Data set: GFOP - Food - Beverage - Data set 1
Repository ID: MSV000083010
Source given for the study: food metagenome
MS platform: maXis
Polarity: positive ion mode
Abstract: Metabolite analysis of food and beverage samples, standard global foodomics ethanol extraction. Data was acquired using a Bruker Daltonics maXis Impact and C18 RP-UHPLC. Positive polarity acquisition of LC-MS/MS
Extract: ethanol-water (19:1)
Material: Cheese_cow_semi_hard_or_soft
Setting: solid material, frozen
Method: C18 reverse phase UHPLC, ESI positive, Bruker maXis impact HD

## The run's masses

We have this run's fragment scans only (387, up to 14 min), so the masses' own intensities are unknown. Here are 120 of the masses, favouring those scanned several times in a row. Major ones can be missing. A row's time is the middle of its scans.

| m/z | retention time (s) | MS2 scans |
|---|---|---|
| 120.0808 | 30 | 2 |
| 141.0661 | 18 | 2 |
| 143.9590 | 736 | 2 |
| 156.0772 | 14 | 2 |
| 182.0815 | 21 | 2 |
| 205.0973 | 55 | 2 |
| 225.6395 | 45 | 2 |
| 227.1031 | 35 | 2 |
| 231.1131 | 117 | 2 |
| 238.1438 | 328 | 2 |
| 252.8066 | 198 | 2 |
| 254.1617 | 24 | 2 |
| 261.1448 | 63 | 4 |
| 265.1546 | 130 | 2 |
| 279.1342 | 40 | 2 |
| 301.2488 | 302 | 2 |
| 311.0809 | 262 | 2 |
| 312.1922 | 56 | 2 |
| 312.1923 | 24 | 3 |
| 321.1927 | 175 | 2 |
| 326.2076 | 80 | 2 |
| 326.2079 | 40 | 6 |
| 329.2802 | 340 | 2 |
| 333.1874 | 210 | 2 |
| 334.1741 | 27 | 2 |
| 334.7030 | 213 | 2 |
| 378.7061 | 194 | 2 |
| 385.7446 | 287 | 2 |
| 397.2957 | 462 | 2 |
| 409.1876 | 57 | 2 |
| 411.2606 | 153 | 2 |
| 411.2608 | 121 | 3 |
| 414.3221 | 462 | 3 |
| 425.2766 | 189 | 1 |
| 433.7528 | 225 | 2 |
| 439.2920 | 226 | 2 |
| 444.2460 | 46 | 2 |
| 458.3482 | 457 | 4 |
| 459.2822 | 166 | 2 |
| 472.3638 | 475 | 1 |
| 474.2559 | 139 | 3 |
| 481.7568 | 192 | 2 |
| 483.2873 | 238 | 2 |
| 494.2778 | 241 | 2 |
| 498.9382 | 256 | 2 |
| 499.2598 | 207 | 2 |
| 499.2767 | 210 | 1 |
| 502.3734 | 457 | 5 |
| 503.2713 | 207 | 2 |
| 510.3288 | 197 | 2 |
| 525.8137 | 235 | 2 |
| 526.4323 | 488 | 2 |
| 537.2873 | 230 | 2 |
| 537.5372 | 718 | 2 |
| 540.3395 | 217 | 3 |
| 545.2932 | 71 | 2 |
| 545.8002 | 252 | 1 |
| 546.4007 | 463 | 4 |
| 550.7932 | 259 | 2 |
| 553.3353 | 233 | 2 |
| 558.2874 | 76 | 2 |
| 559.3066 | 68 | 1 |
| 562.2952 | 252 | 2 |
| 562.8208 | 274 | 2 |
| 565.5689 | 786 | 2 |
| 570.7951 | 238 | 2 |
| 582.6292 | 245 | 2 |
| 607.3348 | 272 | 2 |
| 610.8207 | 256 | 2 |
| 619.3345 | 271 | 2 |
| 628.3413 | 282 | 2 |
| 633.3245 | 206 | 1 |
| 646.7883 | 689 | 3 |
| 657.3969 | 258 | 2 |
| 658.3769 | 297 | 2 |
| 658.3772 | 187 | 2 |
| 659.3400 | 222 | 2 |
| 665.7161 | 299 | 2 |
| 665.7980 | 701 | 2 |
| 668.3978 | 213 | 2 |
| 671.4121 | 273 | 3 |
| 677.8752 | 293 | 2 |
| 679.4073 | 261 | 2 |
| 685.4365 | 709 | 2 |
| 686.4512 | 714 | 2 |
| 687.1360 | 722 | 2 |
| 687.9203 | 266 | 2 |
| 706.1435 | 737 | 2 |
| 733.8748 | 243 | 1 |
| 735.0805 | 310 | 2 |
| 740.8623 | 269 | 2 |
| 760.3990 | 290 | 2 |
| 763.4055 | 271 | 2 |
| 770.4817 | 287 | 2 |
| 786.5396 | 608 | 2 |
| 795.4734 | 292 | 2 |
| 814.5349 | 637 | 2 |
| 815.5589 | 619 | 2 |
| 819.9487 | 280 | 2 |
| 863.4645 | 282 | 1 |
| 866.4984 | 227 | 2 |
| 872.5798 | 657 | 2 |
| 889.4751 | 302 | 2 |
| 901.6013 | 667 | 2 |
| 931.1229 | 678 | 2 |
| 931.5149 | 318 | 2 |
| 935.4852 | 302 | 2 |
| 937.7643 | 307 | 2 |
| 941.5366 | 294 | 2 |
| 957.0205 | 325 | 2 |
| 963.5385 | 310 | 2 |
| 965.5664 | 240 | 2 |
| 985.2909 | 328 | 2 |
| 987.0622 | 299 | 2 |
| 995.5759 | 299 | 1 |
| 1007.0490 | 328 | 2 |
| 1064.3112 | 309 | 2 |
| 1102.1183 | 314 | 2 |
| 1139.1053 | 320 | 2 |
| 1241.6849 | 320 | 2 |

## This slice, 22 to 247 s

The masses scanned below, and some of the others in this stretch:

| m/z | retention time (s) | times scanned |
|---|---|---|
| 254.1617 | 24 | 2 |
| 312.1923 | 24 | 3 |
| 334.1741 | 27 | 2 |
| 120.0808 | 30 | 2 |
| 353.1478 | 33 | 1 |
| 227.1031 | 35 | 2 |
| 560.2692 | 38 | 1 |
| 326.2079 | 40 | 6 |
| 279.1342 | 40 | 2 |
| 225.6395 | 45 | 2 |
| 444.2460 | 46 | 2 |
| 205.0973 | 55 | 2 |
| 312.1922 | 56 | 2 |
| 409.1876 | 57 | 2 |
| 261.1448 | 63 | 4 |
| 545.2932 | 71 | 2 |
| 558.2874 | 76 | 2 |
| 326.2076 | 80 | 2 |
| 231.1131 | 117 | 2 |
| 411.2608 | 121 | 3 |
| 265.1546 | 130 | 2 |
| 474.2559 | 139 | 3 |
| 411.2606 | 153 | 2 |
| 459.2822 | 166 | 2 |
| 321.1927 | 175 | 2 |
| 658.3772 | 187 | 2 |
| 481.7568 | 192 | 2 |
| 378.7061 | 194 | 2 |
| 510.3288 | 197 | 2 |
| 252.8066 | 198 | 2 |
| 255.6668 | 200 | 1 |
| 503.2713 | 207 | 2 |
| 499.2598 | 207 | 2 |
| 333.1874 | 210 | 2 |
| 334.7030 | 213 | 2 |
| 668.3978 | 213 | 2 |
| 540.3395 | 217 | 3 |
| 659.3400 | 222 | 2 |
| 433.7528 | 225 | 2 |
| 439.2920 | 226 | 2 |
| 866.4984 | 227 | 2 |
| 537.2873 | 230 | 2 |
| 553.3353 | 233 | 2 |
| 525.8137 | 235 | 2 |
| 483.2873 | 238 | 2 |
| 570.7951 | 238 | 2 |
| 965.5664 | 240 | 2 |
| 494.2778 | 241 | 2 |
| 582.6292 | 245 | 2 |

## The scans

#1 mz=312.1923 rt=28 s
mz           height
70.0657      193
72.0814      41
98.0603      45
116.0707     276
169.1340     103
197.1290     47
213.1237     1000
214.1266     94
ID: Diagnostic: 72.0814 valine immonium, 70.0657 pyrrolinium (proline/pyrrolidine immonium). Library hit: Val-pro-pro; C15H25N3O4; [M+H]+; CC(C)C(N)C(=O)N1CCCC1C(=O)N1CCCC1C(=O)O. A positional isomer or stereoisomer could give the same spectrum. Class: Organic Polymers > Polypeptides.

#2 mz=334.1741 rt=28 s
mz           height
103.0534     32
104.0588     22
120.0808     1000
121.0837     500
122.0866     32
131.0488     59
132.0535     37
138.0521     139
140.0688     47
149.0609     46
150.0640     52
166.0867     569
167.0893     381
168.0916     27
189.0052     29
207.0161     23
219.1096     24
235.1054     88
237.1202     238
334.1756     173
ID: Appears at about the same time as scan 1, and the two masses fit one molecule, C15H25N3O4, as [M+H]+ there and [M+Na]+ here. [M+Na]+ of C15H25N3O4; probably Val-pro-pro, CC(C)C(N)C(=O)N1CCCC1C(=O)N1CCCC1C(=O)O or a near isomer. (p = 0.71) Likely class: Polypeptides. A better scan would help confirm this.

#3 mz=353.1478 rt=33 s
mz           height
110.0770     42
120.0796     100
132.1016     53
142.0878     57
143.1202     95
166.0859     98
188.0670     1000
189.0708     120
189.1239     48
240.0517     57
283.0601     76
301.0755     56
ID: Ion formula C18H22N2NaO4+; adduct and structure open. This ion alone may not settle the call.

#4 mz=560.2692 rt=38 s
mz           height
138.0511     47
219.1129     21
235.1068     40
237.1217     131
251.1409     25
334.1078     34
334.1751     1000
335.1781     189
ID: Likely formula C25H39N5O8 ([M+Na]+, ion C25H39N5NaO8+). (p = 0.78). Likely class: Polypeptides.
Ranked candidates for C25H39N5O8 [M+Na]+: 7% CC(C)C(NC(=O)C1CCCN1C(=O)C1CCCN1C(=O)C(CCC(=O)O)NC(=O)C1CCCN1)C(=O)O (in silico); 6% CC(C)C(NC(=O)C1CCCN1C(=O)C1CCCN1C(=O)C1CCCN1C(=O)C(N)CCC(=O)O)C(=O)O (in silico); 87% not listed

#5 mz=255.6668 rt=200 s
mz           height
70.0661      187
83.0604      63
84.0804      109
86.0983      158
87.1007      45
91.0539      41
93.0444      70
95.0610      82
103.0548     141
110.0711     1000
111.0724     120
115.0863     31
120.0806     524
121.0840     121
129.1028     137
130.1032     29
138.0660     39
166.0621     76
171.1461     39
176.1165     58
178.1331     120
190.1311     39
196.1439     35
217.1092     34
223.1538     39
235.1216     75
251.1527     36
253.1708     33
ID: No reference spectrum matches. No confident formula.

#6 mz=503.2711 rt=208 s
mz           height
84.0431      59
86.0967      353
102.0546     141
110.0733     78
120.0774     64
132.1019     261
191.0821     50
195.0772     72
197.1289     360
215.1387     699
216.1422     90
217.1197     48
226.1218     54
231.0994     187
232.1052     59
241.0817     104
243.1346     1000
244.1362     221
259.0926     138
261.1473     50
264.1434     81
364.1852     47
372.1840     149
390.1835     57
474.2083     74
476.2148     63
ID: Assigned product ions: 243.1346 C11H19N2O4+, 215.1387 C10H19N2O3+, 197.1289 C10H17N2O2+, 132.1019 C6H14NO2+, 102.0546 C4H8NO2+, 86.0967 C5H12N+. [M+H]+ of C22H38N4O9; a weak lead is CC(C)CC(N)C(=O)NC(CCC(=O)O)C(=O)NC(CCC(=O)O)C(=O)NC(CC(C)C)C(=O)O or something close to it. (p = 0.52). Likely class: Polypeptides.
Ranked candidates for C22H38N4O9 [M+H]+: 34% CC(C)CC(N)C(=O)NC(CCC(=O)O)C(=O)NC(CCC(=O)O)C(=O)NC(CC(C)C)C(=O)O; 66% not listed

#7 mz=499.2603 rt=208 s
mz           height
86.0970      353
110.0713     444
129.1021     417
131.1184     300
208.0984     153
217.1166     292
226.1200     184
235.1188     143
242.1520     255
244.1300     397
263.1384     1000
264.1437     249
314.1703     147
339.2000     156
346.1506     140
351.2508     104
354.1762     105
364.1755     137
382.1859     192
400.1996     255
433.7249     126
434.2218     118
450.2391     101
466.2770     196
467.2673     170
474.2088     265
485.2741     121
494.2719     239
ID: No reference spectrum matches. No confident formula. By mass alone: 131.1184 C6H15N2O+, 129.1021 C6H13N2O+, 110.0713 C5H8N3+, 86.0970 C5H12N+.

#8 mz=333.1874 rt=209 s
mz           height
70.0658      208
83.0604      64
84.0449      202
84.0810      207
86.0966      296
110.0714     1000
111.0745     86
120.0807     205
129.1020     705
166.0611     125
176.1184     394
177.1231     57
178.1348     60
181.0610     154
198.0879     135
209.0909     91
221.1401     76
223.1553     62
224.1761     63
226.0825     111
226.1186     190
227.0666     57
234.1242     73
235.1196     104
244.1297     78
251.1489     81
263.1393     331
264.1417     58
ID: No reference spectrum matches. No confident formula. By mass alone: 129.1020 C6H13N2O+, 120.0807 C8H10N+, 110.0714 C5H8N3+, 86.0966 C5H12N+, 84.0810 C5H10N+.

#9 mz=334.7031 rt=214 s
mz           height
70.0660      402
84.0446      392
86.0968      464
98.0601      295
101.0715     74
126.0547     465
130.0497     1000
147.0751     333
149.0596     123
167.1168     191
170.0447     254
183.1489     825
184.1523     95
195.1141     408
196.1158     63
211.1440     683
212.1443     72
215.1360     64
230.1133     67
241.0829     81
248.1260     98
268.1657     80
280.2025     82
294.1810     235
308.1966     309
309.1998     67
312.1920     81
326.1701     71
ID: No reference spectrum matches. No confident formula. By mass alone: 130.0497 C5H8NO3+, 126.0547 C6H8NO2+, 98.0601 C5H8NO+, 86.0968 C5H12N+, 84.0446 C4H6NO+.

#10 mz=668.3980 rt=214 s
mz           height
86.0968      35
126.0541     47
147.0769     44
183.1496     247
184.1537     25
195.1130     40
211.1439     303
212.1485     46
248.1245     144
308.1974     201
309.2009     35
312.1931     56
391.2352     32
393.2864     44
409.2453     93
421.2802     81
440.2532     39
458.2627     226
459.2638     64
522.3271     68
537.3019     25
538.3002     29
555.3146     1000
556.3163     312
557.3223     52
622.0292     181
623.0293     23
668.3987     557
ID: Assigned ions: 555.3146 C25H43N6O8+, 308.1974 C16H26N3O3+, 211.1439 C11H19N2O2+, 183.1496 C10H19N2O+. [M+H]+ of C31H53N7O9; a weak lead is CCC(C)C(N)C(=O)N1CCCC1C(=O)N1CCCC1C(=O)NC(CC(C)C)C(=O)NC(C(=O)NC(CCC(N)=O)C(=O)O)C(C)O or something close to it. (p = 0.52). Likely class: Polypeptides.
Ranked candidates for C31H53N7O9 [M+H]+: 41% CCC(C)C(N)C(=O)N1CCCC1C(=O)N1CCCC1C(=O)NC(CC(C)C)C(=O)NC(C(=O)NC(CCC(N)=O)C(=O)O)C(C)O; 4% CCC(C)C(N)C(=O)N1CCCC1C(=O)N1CCCC1C(=O)NC(C(=O)NC(C(=O)NC(CCC(N)=O)C(=O)O)C(C)O)C(C)CC (in silico); 55% not listed

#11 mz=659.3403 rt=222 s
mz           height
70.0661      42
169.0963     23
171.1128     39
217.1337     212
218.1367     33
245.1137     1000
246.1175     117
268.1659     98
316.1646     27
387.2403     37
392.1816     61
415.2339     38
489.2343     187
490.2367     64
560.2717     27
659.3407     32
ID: Assigned ions: 489.2343 C24H33N4O7+, 268.1659 C13H22N3O3+, 245.1137 C10H17N2O5+, 217.1337 C13H17N2O+. [M+H]+ of C32H46N6O9; probably CC(NC(=O)C(N)C(C)C)C(=O)N1CCCC1C(=O)NC(Cc1ccccc1)C(=O)N1CCCC1C(=O)NC(CCC(=O)O)C(=O)O or a near isomer. (p = 0.80) Likely class: Carboxylic acids and derivatives.

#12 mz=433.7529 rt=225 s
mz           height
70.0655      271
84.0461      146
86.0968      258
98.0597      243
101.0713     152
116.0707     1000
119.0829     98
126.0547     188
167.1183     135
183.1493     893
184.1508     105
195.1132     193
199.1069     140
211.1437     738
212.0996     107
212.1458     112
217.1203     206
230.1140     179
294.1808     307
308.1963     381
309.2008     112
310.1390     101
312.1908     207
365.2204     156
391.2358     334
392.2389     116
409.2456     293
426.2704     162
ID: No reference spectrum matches. No confident formula. By mass alone: 126.0547 C6H8NO2+, 116.0707 C5H10NO2+, 98.0597 C5H8NO+, 86.0968 C5H12N+, 70.0655 C4H8N+.

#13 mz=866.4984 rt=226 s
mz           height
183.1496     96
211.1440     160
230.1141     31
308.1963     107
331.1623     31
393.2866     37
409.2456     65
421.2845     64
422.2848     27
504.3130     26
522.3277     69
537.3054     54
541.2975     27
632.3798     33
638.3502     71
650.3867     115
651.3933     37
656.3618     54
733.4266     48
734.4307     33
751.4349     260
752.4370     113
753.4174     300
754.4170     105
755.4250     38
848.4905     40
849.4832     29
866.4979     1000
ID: Assigned product ions: 751.4349 C35H59N8O10+, 211.1440 C11H19N2O2+. [M+H]+ of C40H67N9O12; a weak lead is CCC(C)C(N)C(=O)N1CCCC1C(=O)N1CCCC1C(=O)NC(CC(C)C)C(=O)NC(C(=O)NC(CCC(N)=O)C(=O)NC(C(=O)N1CCCC1C(=O)O)C(C)O)C(C)O or something close to it. (p = 0.50). Likely class: Polypeptides.
Ranked candidates for C40H67N9O12 [M+H]+: 10% CCC(C)C(N)C(=O)N1CCCC1C(=O)N1CCCC1C(=O)NC(CC(C)C)C(=O)NC(C(=O)NC(CCC(N)=O)C(=O)NC(C(=O)N1CCCC1C(=O)O)C(C)O)C(C)O; 90% not listed

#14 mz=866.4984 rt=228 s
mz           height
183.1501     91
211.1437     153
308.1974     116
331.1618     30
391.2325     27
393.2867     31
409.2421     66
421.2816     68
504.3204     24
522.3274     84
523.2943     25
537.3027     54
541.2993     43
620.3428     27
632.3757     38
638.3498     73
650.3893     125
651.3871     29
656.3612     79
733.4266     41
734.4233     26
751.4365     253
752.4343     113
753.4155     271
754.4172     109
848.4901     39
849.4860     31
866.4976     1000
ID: Peaks explained: 753.4155 C34H57N8O11+, 656.3612 C29H50N7O10+, 522.3274 C25H48NO10+, 308.1974 C16H26N3O3+, 211.1437 C11H19N2O2+, 183.1501 C10H19N2O+. [M+H]+ of C40H67N9O12; a weak lead is CCC(C)C(N)C(=O)N1CCCC1C(=O)N1CCCC1C(=O)NC(CC(C)C)C(=O)NC(C(=O)NC(CCC(N)=O)C(=O)NC(C(=O)N1CCCC1C(=O)O)C(C)O)C(C)O or something close to it. (p = 0.50). Likely class: Polypeptides.
Ranked candidates for C40H67N9O12 [M+H]+: 10% CCC(C)C(N)C(=O)N1CCCC1C(=O)N1CCCC1C(=O)NC(CC(C)C)C(=O)NC(C(=O)NC(CCC(N)=O)C(=O)NC(C(=O)N1CCCC1C(=O)O)C(C)O)C(C)O; 90% not listed

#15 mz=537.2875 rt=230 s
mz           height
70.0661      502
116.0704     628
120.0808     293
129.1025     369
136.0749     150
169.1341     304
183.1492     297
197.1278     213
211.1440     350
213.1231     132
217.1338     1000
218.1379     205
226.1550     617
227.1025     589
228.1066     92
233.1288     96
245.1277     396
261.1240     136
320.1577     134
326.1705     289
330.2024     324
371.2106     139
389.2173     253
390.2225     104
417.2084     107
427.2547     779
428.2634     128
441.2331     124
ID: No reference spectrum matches. Tentative formulas, best first: C21H41N6O10+, score 0.10. By mass alone: 169.1341 C9H17N2O+, 129.1025 C6H13N2O+, 120.0808 C8H10N+, 116.0704 C5H10NO2+.

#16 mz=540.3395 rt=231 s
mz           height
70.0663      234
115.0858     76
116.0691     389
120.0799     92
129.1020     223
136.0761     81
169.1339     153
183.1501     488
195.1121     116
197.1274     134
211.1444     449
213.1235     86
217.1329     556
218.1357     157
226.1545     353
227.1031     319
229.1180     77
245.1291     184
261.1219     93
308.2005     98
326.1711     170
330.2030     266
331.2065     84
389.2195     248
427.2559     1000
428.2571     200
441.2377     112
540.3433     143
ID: Fragment formulas: 427.2559 C20H35N4O6+, 227.1031 C10H15N2O4+, 226.1545 C11H20N3O2+, 217.1329 C13H17N2O+, 211.1444 C11H19N2O2+, 183.1501 C10H19N2O+. Best ion formula, uncertain: C26H46N5O7+. (p = 0.59).
Ranked candidates for C26H45N5O7 [M+H]+: 11% CCC(C)C(N)C(=O)N1CCCC1C(=O)N1CCCC1C(=O)NC(C(=O)NC(C(=O)O)C(C)O)C(C)CC (in silico); 4% CCC(C)C(N)C(=O)N1CCCC1C(=O)N1CCCC1C(=O)NC(CC(C)C)C(=O)NC(C(=O)O)C(C)O; 85% not listed

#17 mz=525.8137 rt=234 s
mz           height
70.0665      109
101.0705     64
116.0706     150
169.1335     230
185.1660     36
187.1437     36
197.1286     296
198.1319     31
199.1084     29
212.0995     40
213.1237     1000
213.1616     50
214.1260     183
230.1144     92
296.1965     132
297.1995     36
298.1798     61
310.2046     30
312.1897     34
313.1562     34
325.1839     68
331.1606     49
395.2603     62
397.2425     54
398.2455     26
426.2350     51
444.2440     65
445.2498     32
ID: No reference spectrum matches. No confident formula. By mass alone: 169.1335 C9H17N2O+, 116.0706 C5H10NO2+.

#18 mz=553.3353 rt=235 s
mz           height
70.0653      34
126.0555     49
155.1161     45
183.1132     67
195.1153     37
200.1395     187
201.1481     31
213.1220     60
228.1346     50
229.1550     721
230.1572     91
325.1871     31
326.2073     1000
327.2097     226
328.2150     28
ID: Assigned ions: 326.2073 C16H28N3O4+, 229.1550 C11H21N2O3+. [M+H]+ of C26H44N6O7; a weak lead is CCC(C)C(NC(=O)C(N)CC(N)=O)C(=O)N1CCCC1C(=O)N1CCCC1C(=O)NC(CC(C)C)C(=O)O or something close to it. (p = 0.53) Likely class: Polypeptides.

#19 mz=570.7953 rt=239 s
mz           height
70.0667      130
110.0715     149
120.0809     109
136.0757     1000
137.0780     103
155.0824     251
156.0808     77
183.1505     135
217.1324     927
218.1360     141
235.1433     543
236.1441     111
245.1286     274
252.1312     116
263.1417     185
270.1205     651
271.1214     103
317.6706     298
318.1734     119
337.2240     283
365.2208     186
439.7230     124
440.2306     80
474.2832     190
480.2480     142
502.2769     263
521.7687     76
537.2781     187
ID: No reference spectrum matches. No confident formula. By mass alone: 156.0808 C11H10N+, 136.0757 C8H10NO+, 120.0809 C8H10N+, 110.0715 C5H8N3+.

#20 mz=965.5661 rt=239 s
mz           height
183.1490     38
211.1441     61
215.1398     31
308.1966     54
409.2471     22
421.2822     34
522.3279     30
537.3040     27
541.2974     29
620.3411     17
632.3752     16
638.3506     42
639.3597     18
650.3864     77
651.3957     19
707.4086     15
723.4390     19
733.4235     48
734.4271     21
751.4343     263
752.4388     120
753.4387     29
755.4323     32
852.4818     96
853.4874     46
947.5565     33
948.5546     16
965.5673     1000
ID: Assigned product ions: 852.4818 C39H66N9O12+, 751.4343 C35H59N8O10+, 308.1966 C16H26N3O3+, 211.1441 C11H19N2O2+. Likely formula C45H76N10O13 ([M+H]+, ion C45H77N10O13+). (p = 0.85). Likely class: Polypeptides.
Ranked candidates for C45H76N10O13 [M+H]+: 51% CCC(C)C(N)C(=O)N1CCCC1C(=O)N1CCCC1C(=O)NC(CC(C)C)C(=O)NC(C(=O)NC(CCC(N)=O)C(=O)NC(C(=O)N1CCCC1C(=O)NC(C(=O)O)C(C)C)C(C)O)C(C)O; 49% not listed

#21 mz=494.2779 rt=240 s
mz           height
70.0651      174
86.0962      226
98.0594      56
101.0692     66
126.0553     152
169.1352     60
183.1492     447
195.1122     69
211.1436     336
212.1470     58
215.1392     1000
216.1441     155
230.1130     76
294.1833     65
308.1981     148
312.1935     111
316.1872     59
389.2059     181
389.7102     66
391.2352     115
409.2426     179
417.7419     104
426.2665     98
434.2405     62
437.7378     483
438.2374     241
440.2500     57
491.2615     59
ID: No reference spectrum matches. No confident formula. By mass alone: 126.0553 C6H8NO2+, 86.0962 C5H12N+, 70.0651 C4H8N+.

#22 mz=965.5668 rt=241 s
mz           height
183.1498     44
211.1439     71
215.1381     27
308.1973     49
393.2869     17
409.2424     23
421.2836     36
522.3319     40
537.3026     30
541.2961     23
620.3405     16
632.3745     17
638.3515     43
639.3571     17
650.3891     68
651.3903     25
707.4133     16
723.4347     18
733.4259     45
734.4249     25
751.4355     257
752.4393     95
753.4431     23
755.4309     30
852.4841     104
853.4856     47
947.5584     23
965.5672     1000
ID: Assigned product ions: 852.4841 C39H66N9O12+, 751.4355 C35H59N8O10+, 308.1973 C16H26N3O3+, 211.1439 C11H19N2O2+. Likely formula C45H76N10O13 ([M+H]+, ion C45H77N10O13+). (p = 0.85). Likely class: Polypeptides.
Ranked candidates for C45H76N10O13 [M+H]+: 51% CCC(C)C(N)C(=O)N1CCCC1C(=O)N1CCCC1C(=O)NC(CC(C)C)C(=O)NC(C(=O)NC(CCC(N)=O)C(=O)NC(C(=O)N1CCCC1C(=O)NC(C(=O)O)C(C)C)C(C)O)C(C)O; 49% not listed

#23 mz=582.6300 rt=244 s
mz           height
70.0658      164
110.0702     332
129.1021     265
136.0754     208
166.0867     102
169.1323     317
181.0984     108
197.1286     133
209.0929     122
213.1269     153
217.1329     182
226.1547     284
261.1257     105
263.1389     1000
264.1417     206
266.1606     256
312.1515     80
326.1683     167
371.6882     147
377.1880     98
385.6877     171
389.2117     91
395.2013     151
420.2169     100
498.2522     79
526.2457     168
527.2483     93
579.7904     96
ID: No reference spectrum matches. No confident formula. By mass alone: 166.0867 C9H12NO2+, 136.0754 C8H10NO+, 129.1021 C6H13N2O+.

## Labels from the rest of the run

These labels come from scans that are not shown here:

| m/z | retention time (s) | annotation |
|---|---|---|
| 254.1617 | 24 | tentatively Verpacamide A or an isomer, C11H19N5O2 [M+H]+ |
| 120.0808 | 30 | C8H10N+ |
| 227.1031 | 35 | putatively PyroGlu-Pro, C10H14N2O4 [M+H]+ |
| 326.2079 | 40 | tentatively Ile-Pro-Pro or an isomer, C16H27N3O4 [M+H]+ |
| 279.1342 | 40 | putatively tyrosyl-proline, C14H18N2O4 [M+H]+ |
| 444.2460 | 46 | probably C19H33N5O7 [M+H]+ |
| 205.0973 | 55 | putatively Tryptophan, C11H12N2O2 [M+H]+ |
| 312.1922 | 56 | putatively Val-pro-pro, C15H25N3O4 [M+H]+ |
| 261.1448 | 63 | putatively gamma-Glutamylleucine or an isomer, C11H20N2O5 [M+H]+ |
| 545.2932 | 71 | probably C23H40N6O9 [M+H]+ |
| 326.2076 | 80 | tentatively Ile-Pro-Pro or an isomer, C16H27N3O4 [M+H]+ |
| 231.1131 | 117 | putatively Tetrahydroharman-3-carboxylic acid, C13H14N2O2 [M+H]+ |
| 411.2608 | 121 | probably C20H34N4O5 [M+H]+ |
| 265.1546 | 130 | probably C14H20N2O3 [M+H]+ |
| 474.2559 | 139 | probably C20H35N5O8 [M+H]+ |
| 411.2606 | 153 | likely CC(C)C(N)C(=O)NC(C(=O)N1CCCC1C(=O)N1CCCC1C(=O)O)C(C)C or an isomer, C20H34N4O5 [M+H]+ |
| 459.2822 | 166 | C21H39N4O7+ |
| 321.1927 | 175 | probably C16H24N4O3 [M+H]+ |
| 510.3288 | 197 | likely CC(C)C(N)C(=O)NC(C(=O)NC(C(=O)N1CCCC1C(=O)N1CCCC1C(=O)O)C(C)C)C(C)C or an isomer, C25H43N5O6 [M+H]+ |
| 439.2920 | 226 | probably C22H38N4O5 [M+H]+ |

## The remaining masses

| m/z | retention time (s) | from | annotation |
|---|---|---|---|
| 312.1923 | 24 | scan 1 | putatively Val-pro-pro, C15H25N3O4 [M+H]+ |
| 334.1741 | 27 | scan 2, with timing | probably [M+Na]+ of the molecule that gives 312.1923 (putatively Val-pro-pro) |
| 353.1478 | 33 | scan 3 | probably C18H22N2NaO4+ |
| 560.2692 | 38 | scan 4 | probably C25H39N5O8 [M+Na]+ |
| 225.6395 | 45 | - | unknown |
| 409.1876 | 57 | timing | probably [2M+H]+ of the molecule that gives 205.0973 (putatively Tryptophan) |
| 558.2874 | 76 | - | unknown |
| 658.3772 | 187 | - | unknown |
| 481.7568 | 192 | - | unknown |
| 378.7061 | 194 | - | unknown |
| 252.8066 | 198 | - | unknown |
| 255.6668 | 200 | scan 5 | unknown |
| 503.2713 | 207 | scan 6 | tentatively CC(C)CC(N)C(=O)NC(CCC(=O)O)C(=O)NC(CCC(=O)O)C(=O)NC(CC(C)C)C(=O)O or an isomer, C22H38N4O9 [M+H]+ |
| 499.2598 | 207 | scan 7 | unknown |
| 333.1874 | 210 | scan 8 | unknown |
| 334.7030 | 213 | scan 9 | unknown |
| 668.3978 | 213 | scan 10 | tentatively CCC(C)C(N)C(=O)N1CCCC1C(=O)N1CCCC1C(=O)NC(CC(C)C)C(=O)NC(C(=O)NC(CCC(N)=O)C(=O)O)C(C)O or an isomer, C31H53N7O9 [M+H]+ |
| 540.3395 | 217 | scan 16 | tentatively C26H46N5O7+ |
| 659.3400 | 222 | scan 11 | likely CC(NC(=O)C(N)C(C)C)C(=O)N1CCCC1C(=O)NC(Cc1ccccc1)C(=O)N1CCCC1C(=O)NC(CCC(=O)O)C(=O)O or an isomer, C32H46N6O9 [M+H]+ |
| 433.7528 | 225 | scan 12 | unknown |
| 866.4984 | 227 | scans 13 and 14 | tentatively CCC(C)C(N)C(=O)N1CCCC1C(=O)N1CCCC1C(=O)NC(CC(C)C)C(=O)NC(C(=O)NC(CCC(N)=O)C(=O)NC(C(=O)N1CCCC1C(=O)O)C(C)O)C(C)O or an isomer, C40H67N9O12 [M+H]+ |
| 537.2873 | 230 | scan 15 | unknown |
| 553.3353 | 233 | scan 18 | tentatively CCC(C)C(NC(=O)C(N)CC(N)=O)C(=O)N1CCCC1C(=O)N1CCCC1C(=O)NC(CC(C)C)C(=O)O or an isomer, C26H44N6O7 [M+H]+ |
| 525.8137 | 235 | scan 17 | unknown |
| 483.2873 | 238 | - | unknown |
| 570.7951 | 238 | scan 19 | unknown |
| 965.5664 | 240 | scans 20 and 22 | probably C45H76N10O13 [M+H]+ |
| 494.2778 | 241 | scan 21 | unknown |
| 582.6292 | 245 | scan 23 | unknown |

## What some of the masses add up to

- At 24 s, 2 masses probably come from one molecule, putatively Val-pro-pro (C15H25N3O4): 312.1923 [M+H]+ and 334.1741 [M+Na]+.
- At 55 s, 2 masses probably come from one molecule, putatively Tryptophan (C11H12N2O2): 205.0973 [M+H]+ and 409.1876 [2M+H]+.